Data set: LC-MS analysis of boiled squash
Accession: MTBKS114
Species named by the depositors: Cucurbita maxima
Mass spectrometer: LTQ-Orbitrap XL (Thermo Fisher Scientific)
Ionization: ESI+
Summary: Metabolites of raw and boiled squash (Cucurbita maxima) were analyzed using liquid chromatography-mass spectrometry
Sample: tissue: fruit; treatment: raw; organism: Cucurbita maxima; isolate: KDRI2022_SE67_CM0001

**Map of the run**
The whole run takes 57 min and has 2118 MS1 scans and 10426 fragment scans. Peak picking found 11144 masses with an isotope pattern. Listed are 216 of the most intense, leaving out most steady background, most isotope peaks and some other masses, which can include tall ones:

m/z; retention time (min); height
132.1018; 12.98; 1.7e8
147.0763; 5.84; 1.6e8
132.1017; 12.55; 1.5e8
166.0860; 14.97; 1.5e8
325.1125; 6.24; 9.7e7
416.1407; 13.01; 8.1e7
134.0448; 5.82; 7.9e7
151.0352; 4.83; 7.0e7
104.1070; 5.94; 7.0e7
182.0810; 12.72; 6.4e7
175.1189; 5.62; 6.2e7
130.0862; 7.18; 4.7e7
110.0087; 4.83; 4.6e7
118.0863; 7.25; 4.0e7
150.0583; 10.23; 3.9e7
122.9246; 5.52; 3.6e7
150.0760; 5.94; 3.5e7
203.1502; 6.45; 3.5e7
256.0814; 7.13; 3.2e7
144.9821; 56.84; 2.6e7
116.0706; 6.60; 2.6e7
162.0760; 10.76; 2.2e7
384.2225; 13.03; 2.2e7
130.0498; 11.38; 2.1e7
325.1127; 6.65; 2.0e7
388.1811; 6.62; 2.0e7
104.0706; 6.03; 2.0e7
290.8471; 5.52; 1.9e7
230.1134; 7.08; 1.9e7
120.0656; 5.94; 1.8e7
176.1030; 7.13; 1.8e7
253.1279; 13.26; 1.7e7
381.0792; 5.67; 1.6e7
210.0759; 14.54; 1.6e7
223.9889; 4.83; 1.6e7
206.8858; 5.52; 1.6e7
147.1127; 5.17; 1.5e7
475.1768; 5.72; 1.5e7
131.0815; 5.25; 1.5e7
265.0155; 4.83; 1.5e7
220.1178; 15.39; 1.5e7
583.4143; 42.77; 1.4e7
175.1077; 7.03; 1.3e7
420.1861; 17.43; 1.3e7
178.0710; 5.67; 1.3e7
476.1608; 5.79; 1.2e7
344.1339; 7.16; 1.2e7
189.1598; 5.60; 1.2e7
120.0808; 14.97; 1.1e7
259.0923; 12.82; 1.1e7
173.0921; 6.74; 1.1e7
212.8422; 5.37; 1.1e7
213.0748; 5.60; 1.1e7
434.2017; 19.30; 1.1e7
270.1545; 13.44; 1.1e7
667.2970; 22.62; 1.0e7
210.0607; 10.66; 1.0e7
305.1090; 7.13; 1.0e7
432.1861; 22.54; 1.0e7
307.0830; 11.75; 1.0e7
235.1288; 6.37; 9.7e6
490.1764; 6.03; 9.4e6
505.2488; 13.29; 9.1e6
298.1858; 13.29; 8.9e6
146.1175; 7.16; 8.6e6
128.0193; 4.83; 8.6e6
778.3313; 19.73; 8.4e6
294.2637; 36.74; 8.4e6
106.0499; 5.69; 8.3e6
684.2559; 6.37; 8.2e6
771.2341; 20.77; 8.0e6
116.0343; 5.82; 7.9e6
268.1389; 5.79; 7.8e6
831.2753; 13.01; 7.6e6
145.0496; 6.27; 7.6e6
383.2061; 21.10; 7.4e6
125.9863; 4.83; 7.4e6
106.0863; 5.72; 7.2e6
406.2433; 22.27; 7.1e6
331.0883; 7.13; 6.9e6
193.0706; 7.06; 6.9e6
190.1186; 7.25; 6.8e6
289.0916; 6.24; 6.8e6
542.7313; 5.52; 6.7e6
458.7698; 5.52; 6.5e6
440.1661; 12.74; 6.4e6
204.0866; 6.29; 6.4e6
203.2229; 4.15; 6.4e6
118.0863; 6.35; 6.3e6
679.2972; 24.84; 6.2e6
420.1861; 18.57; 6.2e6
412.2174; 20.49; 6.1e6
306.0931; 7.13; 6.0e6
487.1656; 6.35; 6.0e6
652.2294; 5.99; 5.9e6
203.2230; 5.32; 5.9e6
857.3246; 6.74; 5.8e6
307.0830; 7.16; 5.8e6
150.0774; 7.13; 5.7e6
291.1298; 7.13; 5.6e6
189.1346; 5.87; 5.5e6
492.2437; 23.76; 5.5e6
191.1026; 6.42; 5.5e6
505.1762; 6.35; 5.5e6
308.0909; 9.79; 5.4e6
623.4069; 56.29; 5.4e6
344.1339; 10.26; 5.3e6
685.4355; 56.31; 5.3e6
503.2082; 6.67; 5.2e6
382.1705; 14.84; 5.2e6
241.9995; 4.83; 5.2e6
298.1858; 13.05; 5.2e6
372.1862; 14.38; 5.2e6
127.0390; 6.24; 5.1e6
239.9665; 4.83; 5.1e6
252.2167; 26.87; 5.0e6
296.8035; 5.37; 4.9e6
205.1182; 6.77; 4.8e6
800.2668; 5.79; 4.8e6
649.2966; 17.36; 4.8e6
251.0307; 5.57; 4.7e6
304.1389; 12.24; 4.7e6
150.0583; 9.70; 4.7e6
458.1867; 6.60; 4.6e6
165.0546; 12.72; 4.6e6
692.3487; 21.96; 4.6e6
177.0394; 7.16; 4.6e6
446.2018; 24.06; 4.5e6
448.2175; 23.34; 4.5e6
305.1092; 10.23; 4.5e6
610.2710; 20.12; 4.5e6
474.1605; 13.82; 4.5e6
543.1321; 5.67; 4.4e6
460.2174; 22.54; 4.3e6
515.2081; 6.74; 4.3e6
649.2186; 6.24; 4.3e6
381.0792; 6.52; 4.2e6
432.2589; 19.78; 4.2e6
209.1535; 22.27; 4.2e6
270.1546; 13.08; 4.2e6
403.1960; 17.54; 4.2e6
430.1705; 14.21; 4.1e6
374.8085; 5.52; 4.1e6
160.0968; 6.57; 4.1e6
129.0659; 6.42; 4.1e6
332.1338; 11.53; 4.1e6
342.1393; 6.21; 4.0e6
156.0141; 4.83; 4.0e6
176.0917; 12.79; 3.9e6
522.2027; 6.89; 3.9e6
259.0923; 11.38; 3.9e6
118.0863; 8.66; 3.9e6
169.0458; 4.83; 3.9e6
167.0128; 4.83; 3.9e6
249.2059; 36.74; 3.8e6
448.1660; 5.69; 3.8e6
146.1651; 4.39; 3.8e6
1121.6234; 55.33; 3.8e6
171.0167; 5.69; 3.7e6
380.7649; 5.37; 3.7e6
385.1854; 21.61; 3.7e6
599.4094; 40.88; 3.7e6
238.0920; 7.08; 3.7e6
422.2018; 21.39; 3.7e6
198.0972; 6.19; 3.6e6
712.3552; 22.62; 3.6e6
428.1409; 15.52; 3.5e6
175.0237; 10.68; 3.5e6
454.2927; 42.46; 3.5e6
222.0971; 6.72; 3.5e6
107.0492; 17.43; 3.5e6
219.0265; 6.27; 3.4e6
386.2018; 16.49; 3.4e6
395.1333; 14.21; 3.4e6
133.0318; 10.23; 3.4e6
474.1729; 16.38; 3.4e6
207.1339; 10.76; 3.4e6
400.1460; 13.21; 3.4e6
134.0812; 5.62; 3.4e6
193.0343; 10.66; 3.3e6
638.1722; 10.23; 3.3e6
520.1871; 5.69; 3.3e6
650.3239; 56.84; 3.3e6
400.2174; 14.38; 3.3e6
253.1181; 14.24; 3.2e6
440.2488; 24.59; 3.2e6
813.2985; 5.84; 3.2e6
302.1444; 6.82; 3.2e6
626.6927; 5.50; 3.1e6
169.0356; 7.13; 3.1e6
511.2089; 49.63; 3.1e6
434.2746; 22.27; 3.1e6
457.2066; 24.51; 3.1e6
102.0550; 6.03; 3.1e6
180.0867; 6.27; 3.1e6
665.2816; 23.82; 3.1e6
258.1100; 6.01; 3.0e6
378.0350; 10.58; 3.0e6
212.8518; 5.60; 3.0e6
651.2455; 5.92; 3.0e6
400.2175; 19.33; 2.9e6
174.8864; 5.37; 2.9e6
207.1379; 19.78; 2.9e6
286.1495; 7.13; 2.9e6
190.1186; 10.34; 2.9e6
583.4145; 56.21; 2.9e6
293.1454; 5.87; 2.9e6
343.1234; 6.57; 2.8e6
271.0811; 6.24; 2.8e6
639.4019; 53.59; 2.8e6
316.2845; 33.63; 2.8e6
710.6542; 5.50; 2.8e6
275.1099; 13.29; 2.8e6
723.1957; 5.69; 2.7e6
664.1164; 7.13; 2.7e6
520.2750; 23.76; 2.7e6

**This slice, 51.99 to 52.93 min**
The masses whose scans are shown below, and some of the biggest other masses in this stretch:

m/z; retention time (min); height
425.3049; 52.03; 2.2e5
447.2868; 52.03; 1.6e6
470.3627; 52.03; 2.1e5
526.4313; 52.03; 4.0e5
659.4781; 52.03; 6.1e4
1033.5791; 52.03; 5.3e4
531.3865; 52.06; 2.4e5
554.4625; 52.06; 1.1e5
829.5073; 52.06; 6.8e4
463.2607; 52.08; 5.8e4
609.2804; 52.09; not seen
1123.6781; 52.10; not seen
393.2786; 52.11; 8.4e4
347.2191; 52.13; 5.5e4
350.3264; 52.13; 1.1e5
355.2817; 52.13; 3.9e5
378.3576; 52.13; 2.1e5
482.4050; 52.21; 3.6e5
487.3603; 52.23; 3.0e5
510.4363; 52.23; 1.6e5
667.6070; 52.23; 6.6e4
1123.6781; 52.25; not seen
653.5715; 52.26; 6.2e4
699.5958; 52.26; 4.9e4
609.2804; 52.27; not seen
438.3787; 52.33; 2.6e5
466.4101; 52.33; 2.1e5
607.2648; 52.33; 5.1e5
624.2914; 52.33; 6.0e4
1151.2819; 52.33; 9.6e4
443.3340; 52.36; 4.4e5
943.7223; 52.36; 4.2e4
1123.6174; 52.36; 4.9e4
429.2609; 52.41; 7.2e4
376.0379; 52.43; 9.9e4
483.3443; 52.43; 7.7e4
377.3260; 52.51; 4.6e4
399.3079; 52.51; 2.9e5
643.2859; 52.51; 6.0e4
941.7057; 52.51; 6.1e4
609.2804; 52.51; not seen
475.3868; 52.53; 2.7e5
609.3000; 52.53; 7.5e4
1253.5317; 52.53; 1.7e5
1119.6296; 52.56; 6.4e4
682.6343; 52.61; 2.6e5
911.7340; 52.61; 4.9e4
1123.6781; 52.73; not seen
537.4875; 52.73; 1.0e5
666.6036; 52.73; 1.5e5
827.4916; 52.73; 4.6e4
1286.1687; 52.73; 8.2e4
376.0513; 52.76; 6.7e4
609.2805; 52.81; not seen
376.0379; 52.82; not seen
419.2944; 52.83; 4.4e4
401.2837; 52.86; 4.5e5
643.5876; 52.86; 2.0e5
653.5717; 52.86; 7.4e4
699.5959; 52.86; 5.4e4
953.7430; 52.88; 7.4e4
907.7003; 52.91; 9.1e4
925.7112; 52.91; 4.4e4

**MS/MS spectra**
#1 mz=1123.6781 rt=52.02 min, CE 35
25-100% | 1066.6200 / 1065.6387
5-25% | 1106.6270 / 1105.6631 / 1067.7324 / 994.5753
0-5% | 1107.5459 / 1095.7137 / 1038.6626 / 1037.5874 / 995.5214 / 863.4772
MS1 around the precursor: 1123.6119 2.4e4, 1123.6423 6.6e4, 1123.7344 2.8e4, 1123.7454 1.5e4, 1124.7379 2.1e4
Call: Best ion formula, uncertain: C60H92N8NaO11+. A better scan would help confirm this.

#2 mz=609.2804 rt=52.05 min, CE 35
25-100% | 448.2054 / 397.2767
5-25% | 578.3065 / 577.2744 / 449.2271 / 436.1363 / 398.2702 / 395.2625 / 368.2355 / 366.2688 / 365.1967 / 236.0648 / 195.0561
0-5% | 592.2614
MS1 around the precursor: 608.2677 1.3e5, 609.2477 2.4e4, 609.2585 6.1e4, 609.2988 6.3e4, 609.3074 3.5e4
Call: [M+H]+ of C33H40N2O9; best candidate, uncertain: Reserpine, COC(=O)C1C2CC3c4[nH]c5cc(OC)ccc5c4CCN3CC2CC(OC(=O)c2cc(OC)c(OC)c(OC)c2)C1OC. A better scan would help confirm this. Estimated probability 0.53.
Possible structures for C33H40N2O9 [M+H]+ (probability): Reserpine, COC(=O)C1C2CC3c4[nH]c5cc(OC)ccc5c4CCN3CC2CC(OC(=O)c2cc(OC)c(OC)c(OC)c2)C1OC 0.53 | Methoserpidine, COC(=O)C1C2CC3c4[nH]c5ccc(OC)cc5c4CCN3CC2CC(OC(=O)c2cc(OC)c(OC)c(OC)c2)C1OC 0.24 | not listed 0.23

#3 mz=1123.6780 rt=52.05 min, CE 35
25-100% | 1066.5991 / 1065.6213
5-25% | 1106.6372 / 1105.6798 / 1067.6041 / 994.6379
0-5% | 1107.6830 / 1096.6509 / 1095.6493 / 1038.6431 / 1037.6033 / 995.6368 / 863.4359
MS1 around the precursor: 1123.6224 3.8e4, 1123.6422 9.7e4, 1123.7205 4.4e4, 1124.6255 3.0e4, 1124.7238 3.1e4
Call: Ion C60H92N8NaO11+, likely [M+Na]+ of C60H92N8O11; structure open. A better scan would help confirm this. Estimated probability 0.81.
Possible structures for C60H92N8O11 [M+Na]+ (probability): Aureobasidin A, CCC(C)C1NC(=O)C2CCCN2C(=O)C(Cc2ccccc2)N(C)C(=O)C(Cc2ccccc2)NC(=O)C(C(C)C)N(C)C(=O)C(C(C)CC)OC(=O)C(C(C)(C)O)N(C)C(=O)C(CC(C)C)NC(=O)C(C(C)C)N(C)C1=O 0.29 | not listed 0.71

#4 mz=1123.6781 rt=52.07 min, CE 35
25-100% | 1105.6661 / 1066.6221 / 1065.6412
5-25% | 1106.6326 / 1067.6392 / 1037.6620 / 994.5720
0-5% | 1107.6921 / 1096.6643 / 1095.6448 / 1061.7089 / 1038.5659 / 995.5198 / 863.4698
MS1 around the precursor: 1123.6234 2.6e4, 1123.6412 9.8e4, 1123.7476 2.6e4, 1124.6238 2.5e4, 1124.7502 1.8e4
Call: Best ion formula, uncertain: C60H92N8NaO11+. A better scan would help confirm this.

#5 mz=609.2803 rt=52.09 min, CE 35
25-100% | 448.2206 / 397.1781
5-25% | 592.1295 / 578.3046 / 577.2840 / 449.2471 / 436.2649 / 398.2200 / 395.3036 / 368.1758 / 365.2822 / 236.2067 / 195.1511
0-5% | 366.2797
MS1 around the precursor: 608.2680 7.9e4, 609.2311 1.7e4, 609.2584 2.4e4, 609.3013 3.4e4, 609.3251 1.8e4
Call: [M+H]+ of C33H40N2O9; best candidate, uncertain: Reserpine, COC(=O)C1C2CC3c4[nH]c5cc(OC)ccc5c4CCN3CC2CC(OC(=O)c2cc(OC)c(OC)c(OC)c2)C1OC. A better scan would help confirm this. Estimated probability 0.51.
Possible structures for C33H40N2O9 [M+H]+ (probability): Reserpine, COC(=O)C1C2CC3c4[nH]c5cc(OC)ccc5c4CCN3CC2CC(OC(=O)c2cc(OC)c(OC)c(OC)c2)C1OC 0.51 | Methoserpidine, COC(=O)C1C2CC3c4[nH]c5ccc(OC)cc5c4CCN3CC2CC(OC(=O)c2cc(OC)c(OC)c(OC)c2)C1OC 0.15 | not listed 0.34

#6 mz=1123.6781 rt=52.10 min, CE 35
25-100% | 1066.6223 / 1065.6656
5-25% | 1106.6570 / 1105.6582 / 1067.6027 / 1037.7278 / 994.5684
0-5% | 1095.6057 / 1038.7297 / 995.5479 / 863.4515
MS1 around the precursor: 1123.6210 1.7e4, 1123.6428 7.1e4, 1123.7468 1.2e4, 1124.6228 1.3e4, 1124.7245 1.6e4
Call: Tentatively Aureobasidin A, CCC(C)C1NC(=O)C2CCCN2C(=O)C(Cc2ccccc2)N(C)C(=O)C(Cc2ccccc2)NC(=O)C(C(C)C)N(C)C(=O)C(C(C)CC)OC(=O)C(C(C)(C)O)N(C)C(=O)C(CC(C)C)NC(=O)C(C(C)C)N(C)C1=O or a related isomer (C60H92N8O11, [M+Na]+). A better scan would help confirm this. Estimated probability 0.67.
Possible structures for C60H92N8O11 [M+Na]+ (probability): Aureobasidin A, CCC(C)C1NC(=O)C2CCCN2C(=O)C(Cc2ccccc2)N(C)C(=O)C(Cc2ccccc2)NC(=O)C(C(C)C)N(C)C(=O)C(C(C)CC)OC(=O)C(C(C)(C)O)N(C)C(=O)C(CC(C)C)NC(=O)C(C(C)C)N(C)C1=O 0.14 | not listed 0.86

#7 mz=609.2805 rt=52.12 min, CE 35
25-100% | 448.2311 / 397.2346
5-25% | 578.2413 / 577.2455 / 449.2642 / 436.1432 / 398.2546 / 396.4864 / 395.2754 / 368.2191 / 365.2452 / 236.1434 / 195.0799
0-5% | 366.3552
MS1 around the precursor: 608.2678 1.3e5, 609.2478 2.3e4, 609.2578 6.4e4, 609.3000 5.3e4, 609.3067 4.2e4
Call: [M+H]+ of C33H40N2O9; best candidate, uncertain: Reserpine, COC(=O)C1C2CC3c4[nH]c5cc(OC)ccc5c4CCN3CC2CC(OC(=O)c2cc(OC)c(OC)c(OC)c2)C1OC. A better scan would help confirm this. Estimated probability 0.52.
Possible structures for C33H40N2O9 [M+H]+ (probability): Reserpine, COC(=O)C1C2CC3c4[nH]c5cc(OC)ccc5c4CCN3CC2CC(OC(=O)c2cc(OC)c(OC)c(OC)c2)C1OC 0.52 | Methoserpidine, COC(=O)C1C2CC3c4[nH]c5ccc(OC)cc5c4CCN3CC2CC(OC(=O)c2cc(OC)c(OC)c(OC)c2)C1OC 0.14 | not listed 0.34

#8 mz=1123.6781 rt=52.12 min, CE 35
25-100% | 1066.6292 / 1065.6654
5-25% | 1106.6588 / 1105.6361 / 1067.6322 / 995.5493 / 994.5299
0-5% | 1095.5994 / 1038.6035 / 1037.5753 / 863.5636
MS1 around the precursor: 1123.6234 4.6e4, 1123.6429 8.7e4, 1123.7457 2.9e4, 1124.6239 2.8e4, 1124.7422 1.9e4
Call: Tentatively Aureobasidin A, CCC(C)C1NC(=O)C2CCCN2C(=O)C(Cc2ccccc2)N(C)C(=O)C(Cc2ccccc2)NC(=O)C(C(C)C)N(C)C(=O)C(C(C)CC)OC(=O)C(C(C)(C)O)N(C)C(=O)C(CC(C)C)NC(=O)C(C(C)C)N(C)C1=O or a related isomer (C60H92N8O11, [M+Na]+). A better scan would help confirm this. Estimated probability 0.68.

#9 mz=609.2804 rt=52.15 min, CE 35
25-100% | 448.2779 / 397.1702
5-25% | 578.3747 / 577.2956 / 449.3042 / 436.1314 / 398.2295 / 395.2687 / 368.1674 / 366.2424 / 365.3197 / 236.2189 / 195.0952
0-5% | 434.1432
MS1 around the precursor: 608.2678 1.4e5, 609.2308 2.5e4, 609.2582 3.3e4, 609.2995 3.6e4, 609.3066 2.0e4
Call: Best ion formula, uncertain: C33H41N2O9+. A better scan would help confirm this. Estimated probability 0.80.
Possible structures for C33H40N2O9 [M+H]+ (probability): Reserpine, COC(=O)C1C2CC3c4[nH]c5cc(OC)ccc5c4CCN3CC2CC(OC(=O)c2cc(OC)c(OC)c(OC)c2)C1OC 0.40 | Methoserpidine, COC(=O)C1C2CC3c4[nH]c5ccc(OC)cc5c4CCN3CC2CC(OC(=O)c2cc(OC)c(OC)c(OC)c2)C1OC 0.11 | not listed 0.49

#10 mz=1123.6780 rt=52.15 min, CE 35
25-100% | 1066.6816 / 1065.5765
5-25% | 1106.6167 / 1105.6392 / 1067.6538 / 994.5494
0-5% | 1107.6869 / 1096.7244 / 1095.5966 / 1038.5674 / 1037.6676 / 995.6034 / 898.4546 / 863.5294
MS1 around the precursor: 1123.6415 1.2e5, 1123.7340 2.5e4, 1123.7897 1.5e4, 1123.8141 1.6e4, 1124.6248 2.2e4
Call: Best ion formula, uncertain: C60H92N8NaO11+. A better scan would help confirm this. Some main peaks are unassigned, so the spectrum may be mixed.

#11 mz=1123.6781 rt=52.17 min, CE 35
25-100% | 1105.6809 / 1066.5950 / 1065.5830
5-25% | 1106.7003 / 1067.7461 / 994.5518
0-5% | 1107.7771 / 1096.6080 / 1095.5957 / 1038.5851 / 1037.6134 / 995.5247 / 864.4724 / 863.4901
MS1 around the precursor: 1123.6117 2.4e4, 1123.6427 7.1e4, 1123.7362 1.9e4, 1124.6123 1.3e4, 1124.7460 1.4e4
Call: Best ion formula, uncertain: C60H92N8NaO11+. A better scan would help confirm this. Some main peaks are unassigned, so the spectrum may be mixed.

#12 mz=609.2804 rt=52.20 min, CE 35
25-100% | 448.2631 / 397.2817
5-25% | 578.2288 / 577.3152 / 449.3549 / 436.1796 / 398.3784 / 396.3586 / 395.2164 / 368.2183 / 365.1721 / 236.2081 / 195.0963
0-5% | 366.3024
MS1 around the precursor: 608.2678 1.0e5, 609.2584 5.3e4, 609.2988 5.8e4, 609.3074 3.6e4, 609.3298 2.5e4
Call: [M+H]+ of C33H40N2O9; best candidate, uncertain: Reserpine, COC(=O)C1C2CC3c4[nH]c5cc(OC)ccc5c4CCN3CC2CC(OC(=O)c2cc(OC)c(OC)c(OC)c2)C1OC. A better scan would help confirm this. Estimated probability 0.52.
Possible structures for C33H40N2O9 [M+H]+ (probability): Reserpine, COC(=O)C1C2CC3c4[nH]c5cc(OC)ccc5c4CCN3CC2CC(OC(=O)c2cc(OC)c(OC)c(OC)c2)C1OC 0.52 | Methoserpidine, COC(=O)C1C2CC3c4[nH]c5ccc(OC)cc5c4CCN3CC2CC(OC(=O)c2cc(OC)c(OC)c(OC)c2)C1OC 0.13 | not listed 0.35

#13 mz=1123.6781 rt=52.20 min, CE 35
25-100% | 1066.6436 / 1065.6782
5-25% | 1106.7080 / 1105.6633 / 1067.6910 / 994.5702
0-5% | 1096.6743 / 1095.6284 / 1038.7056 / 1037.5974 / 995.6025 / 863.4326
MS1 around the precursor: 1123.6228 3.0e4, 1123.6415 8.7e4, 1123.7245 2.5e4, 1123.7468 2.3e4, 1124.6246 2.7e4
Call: Tentatively Aureobasidin A, CCC(C)C1NC(=O)C2CCCN2C(=O)C(Cc2ccccc2)N(C)C(=O)C(Cc2ccccc2)NC(=O)C(C(C)C)N(C)C(=O)C(C(C)CC)OC(=O)C(C(C)(C)O)N(C)C(=O)C(CC(C)C)NC(=O)C(C(C)C)N(C)C1=O or a related isomer (C60H92N8O11, [M+Na]+). A better scan would help confirm this. Estimated probability 0.68.

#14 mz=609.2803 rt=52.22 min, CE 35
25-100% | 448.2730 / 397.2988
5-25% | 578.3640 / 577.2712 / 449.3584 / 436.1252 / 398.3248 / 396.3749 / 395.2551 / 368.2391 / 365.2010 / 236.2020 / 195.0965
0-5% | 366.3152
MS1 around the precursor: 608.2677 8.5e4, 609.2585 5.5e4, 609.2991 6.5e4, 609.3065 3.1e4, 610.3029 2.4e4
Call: [M+H]+ of C33H40N2O9; best candidate, uncertain: Reserpine, COC(=O)C1C2CC3c4[nH]c5cc(OC)ccc5c4CCN3CC2CC(OC(=O)c2cc(OC)c(OC)c(OC)c2)C1OC. A better scan would help confirm this. Estimated probability 0.52.
Possible structures for C33H40N2O9 [M+H]+ (probability): Reserpine, COC(=O)C1C2CC3c4[nH]c5cc(OC)ccc5c4CCN3CC2CC(OC(=O)c2cc(OC)c(OC)c(OC)c2)C1OC 0.52 | Methoserpidine, COC(=O)C1C2CC3c4[nH]c5ccc(OC)cc5c4CCN3CC2CC(OC(=O)c2cc(OC)c(OC)c(OC)c2)C1OC 0.13 | not listed 0.35

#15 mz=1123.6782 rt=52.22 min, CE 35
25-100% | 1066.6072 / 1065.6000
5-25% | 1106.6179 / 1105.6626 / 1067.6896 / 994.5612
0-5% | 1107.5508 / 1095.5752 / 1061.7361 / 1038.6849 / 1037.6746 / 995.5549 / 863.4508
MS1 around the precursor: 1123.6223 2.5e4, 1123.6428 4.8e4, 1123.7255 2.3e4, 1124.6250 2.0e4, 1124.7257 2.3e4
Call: Tentatively Aureobasidin A, CCC(C)C1NC(=O)C2CCCN2C(=O)C(Cc2ccccc2)N(C)C(=O)C(Cc2ccccc2)NC(=O)C(C(C)C)N(C)C(=O)C(C(C)CC)OC(=O)C(C(C)(C)O)N(C)C(=O)C(CC(C)C)NC(=O)C(C(C)C)N(C)C1=O or a related isomer (C60H92N8O11, [M+Na]+). A better scan would help confirm this. Estimated probability 0.68.

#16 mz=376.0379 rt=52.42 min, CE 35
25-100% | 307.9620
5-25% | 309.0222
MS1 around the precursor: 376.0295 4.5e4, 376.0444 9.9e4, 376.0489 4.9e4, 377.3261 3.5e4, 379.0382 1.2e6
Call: Best ion formula, uncertain: C15H17Cl3N3O2+. A better scan would help confirm this. Some main peaks are unassigned, so the spectrum may be mixed.

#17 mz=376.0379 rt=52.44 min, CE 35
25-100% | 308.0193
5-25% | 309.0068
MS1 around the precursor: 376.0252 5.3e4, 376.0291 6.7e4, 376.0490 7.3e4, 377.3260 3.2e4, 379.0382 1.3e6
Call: Best ion formula, uncertain: C15H17Cl3N3O2+. A better scan would help confirm this. Some main peaks are unassigned, so the spectrum may be mixed.

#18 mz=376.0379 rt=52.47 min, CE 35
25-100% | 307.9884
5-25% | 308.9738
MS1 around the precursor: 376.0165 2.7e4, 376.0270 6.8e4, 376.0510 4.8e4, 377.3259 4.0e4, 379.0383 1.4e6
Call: Likely Prochloraz, CCCN(CCOc1c(Cl)cc(Cl)cc1Cl)C(=O)n1ccnc1 (C15H16Cl3N3O2, [M+H]+). A better scan would help confirm this. Estimated probability 0.83.
Possible structures for C15H16Cl3N3O2 [M+H]+ (probability): Prochloraz, CCCN(CCOc1c(Cl)cc(Cl)cc1Cl)C(=O)n1ccnc1 0.83 | not listed 0.17

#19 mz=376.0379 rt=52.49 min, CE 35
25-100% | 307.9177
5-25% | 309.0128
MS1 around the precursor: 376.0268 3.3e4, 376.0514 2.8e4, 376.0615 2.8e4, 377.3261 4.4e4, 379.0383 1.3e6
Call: Best ion formula, uncertain: C15H17Cl3N3O2+. A better scan would help confirm this. Some main peaks are unassigned, so the spectrum may be mixed.

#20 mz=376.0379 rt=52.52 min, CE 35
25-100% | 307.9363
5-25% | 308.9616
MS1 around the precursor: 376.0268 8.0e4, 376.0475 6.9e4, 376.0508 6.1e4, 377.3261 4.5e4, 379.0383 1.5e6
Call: Best ion formula, uncertain: C15H17Cl3N3O2+. A better scan would help confirm this. Some main peaks are unassigned, so the spectrum may be mixed.

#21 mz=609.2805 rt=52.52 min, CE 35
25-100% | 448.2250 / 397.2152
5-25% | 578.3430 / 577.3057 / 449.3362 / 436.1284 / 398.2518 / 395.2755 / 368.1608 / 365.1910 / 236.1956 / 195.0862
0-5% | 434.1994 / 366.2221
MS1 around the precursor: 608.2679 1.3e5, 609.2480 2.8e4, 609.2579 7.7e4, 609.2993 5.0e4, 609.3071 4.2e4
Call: [M+H]+ of C33H40N2O9; best candidate, uncertain: Reserpine, COC(=O)C1C2CC3c4[nH]c5cc(OC)ccc5c4CCN3CC2CC(OC(=O)c2cc(OC)c(OC)c(OC)c2)C1OC. Estimated probability 0.56.
Possible structures for C33H40N2O9 [M+H]+ (probability): Reserpine, COC(=O)C1C2CC3c4[nH]c5cc(OC)ccc5c4CCN3CC2CC(OC(=O)c2cc(OC)c(OC)c(OC)c2)C1OC 0.56 | Methoserpidine, COC(=O)C1C2CC3c4[nH]c5ccc(OC)cc5c4CCN3CC2CC(OC(=O)c2cc(OC)c(OC)c(OC)c2)C1OC 0.20 | COC(=O)C1=C(OC)C(OC(=O)c2cc(OC)c(OC)c(OC)c2)CC2CN3CCC4c5ccc(OC)cc5NC4C3CC12 0.03 | not listed 0.21

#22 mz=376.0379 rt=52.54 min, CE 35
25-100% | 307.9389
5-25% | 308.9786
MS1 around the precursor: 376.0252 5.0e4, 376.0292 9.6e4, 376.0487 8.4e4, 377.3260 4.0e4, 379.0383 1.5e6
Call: Best ion formula, uncertain: C15H17Cl3N3O2+. A better scan would help confirm this. Some main peaks are unassigned, so the spectrum may be mixed.

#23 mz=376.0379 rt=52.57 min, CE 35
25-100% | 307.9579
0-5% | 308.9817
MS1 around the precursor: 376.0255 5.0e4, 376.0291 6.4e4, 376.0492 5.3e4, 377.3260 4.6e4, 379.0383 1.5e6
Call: Best ion formula, uncertain: C15H17Cl3N3O2+. A better scan would help confirm this. Some main peaks are unassigned, so the spectrum may be mixed.

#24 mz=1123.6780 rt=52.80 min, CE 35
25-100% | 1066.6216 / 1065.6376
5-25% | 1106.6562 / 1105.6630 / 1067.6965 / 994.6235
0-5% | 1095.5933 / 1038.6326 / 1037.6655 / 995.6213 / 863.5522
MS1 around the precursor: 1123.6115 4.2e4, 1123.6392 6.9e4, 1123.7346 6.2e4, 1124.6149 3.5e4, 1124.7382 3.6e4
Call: Best ion formula, uncertain: C60H92N8NaO11+. A better scan would help confirm this.

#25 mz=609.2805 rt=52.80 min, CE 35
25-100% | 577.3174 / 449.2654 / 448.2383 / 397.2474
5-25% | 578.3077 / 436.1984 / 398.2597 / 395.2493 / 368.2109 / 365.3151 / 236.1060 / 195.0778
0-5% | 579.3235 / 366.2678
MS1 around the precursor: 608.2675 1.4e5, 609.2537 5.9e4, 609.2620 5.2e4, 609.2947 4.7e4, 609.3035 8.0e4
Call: [M+H]+ of C33H40N2O9; best candidate, uncertain: Reserpine, COC(=O)C1C2CC3c4[nH]c5cc(OC)ccc5c4CCN3CC2CC(OC(=O)c2cc(OC)c(OC)c(OC)c2)C1OC. A better scan would help confirm this. Estimated probability 0.50.
Possible structures for C33H40N2O9 [M+H]+ (probability): Reserpine, COC(=O)C1C2CC3c4[nH]c5cc(OC)ccc5c4CCN3CC2CC(OC(=O)c2cc(OC)c(OC)c(OC)c2)C1OC 0.50 | Methoserpidine, COC(=O)C1C2CC3c4[nH]c5ccc(OC)cc5c4CCN3CC2CC(OC(=O)c2cc(OC)c(OC)c(OC)c2)C1OC 0.12 | not listed 0.38

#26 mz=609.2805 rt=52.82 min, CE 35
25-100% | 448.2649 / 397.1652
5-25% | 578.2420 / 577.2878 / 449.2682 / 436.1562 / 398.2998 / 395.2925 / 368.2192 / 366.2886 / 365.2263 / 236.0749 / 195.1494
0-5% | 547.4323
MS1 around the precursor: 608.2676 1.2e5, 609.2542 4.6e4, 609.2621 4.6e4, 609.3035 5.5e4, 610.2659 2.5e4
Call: [M+H]+ of C33H40N2O9; best candidate, uncertain: Reserpine, COC(=O)C1C2CC3c4[nH]c5cc(OC)ccc5c4CCN3CC2CC(OC(=O)c2cc(OC)c(OC)c(OC)c2)C1OC. A better scan would help confirm this. Estimated probability 0.58.
Possible structures for C33H40N2O9 [M+H]+ (probability): Reserpine, COC(=O)C1C2CC3c4[nH]c5cc(OC)ccc5c4CCN3CC2CC(OC(=O)c2cc(OC)c(OC)c(OC)c2)C1OC 0.58 | Methoserpidine, COC(=O)C1C2CC3c4[nH]c5ccc(OC)cc5c4CCN3CC2CC(OC(=O)c2cc(OC)c(OC)c(OC)c2)C1OC 0.06 | not listed 0.36

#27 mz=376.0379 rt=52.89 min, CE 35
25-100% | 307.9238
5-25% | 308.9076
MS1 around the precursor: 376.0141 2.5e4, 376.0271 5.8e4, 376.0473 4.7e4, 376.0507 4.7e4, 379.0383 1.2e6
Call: Best ion formula, uncertain: C15H17Cl3N3O2+. Some main peaks are unassigned, so the spectrum may be mixed.

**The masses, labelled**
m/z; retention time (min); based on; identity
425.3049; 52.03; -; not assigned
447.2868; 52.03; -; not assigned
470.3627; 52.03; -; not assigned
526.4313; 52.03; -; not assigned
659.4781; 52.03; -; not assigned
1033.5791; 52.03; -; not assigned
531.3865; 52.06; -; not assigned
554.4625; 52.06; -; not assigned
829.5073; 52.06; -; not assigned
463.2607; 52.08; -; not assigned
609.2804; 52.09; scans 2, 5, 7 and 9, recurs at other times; tentatively Reserpine, C33H40N2O9 [M+H]+, often an added standard (not in the survey scan, so doubtful) (perhaps background, or a peak's tail)
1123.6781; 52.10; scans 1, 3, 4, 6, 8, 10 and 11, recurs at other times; tentatively Aureobasidin A or an isomer, C60H92N8O11 [M+Na]+ (not in the survey scan, so doubtful) (perhaps background, or a peak's tail)
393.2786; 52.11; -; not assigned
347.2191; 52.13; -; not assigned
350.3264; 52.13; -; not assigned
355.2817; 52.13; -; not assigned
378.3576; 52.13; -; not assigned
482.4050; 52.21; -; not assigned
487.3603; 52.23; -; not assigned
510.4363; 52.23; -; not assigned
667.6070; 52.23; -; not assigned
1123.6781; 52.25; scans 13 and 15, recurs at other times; tentatively Aureobasidin A or an isomer, C60H92N8O11 [M+Na]+ (not in the survey scan, so doubtful) (perhaps background, or a peak's tail)
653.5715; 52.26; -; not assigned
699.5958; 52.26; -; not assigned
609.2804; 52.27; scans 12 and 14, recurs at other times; tentatively Reserpine, C33H40N2O9 [M+H]+, often an added standard (not in the survey scan, so doubtful) (perhaps background, or a peak's tail)
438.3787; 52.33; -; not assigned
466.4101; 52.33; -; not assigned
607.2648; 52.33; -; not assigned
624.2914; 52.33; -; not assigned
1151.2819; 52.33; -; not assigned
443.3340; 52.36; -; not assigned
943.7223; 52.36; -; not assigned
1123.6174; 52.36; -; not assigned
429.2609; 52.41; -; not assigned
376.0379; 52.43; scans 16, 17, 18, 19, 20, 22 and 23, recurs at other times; likely Prochloraz, C15H16Cl3N3O2 [M+H]+ (perhaps background, or a peak's tail)
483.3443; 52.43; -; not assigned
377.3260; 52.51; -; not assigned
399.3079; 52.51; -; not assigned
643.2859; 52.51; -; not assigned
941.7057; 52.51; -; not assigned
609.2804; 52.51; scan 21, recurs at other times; tentatively Reserpine, C33H40N2O9 [M+H]+, often an added standard (not in the survey scan, so doubtful) (perhaps background, or a peak's tail)
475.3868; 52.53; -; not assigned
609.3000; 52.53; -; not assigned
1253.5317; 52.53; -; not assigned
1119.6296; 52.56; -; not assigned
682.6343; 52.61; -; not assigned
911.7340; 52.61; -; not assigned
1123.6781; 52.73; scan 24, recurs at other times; tentatively C60H92N8NaO11+ (not in the survey scan, so doubtful) (perhaps background, or a peak's tail)
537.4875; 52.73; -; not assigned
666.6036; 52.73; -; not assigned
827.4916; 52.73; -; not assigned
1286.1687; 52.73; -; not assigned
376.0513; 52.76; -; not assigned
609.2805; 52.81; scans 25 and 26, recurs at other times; tentatively Reserpine, C33H40N2O9 [M+H]+, often an added standard (not in the survey scan, so doubtful) (perhaps background, or a peak's tail)
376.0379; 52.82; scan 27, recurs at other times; tentatively C15H17Cl3N3O2+ (the spectrum may be mixed) (not in the survey scan, so doubtful) (perhaps background, or a peak's tail)
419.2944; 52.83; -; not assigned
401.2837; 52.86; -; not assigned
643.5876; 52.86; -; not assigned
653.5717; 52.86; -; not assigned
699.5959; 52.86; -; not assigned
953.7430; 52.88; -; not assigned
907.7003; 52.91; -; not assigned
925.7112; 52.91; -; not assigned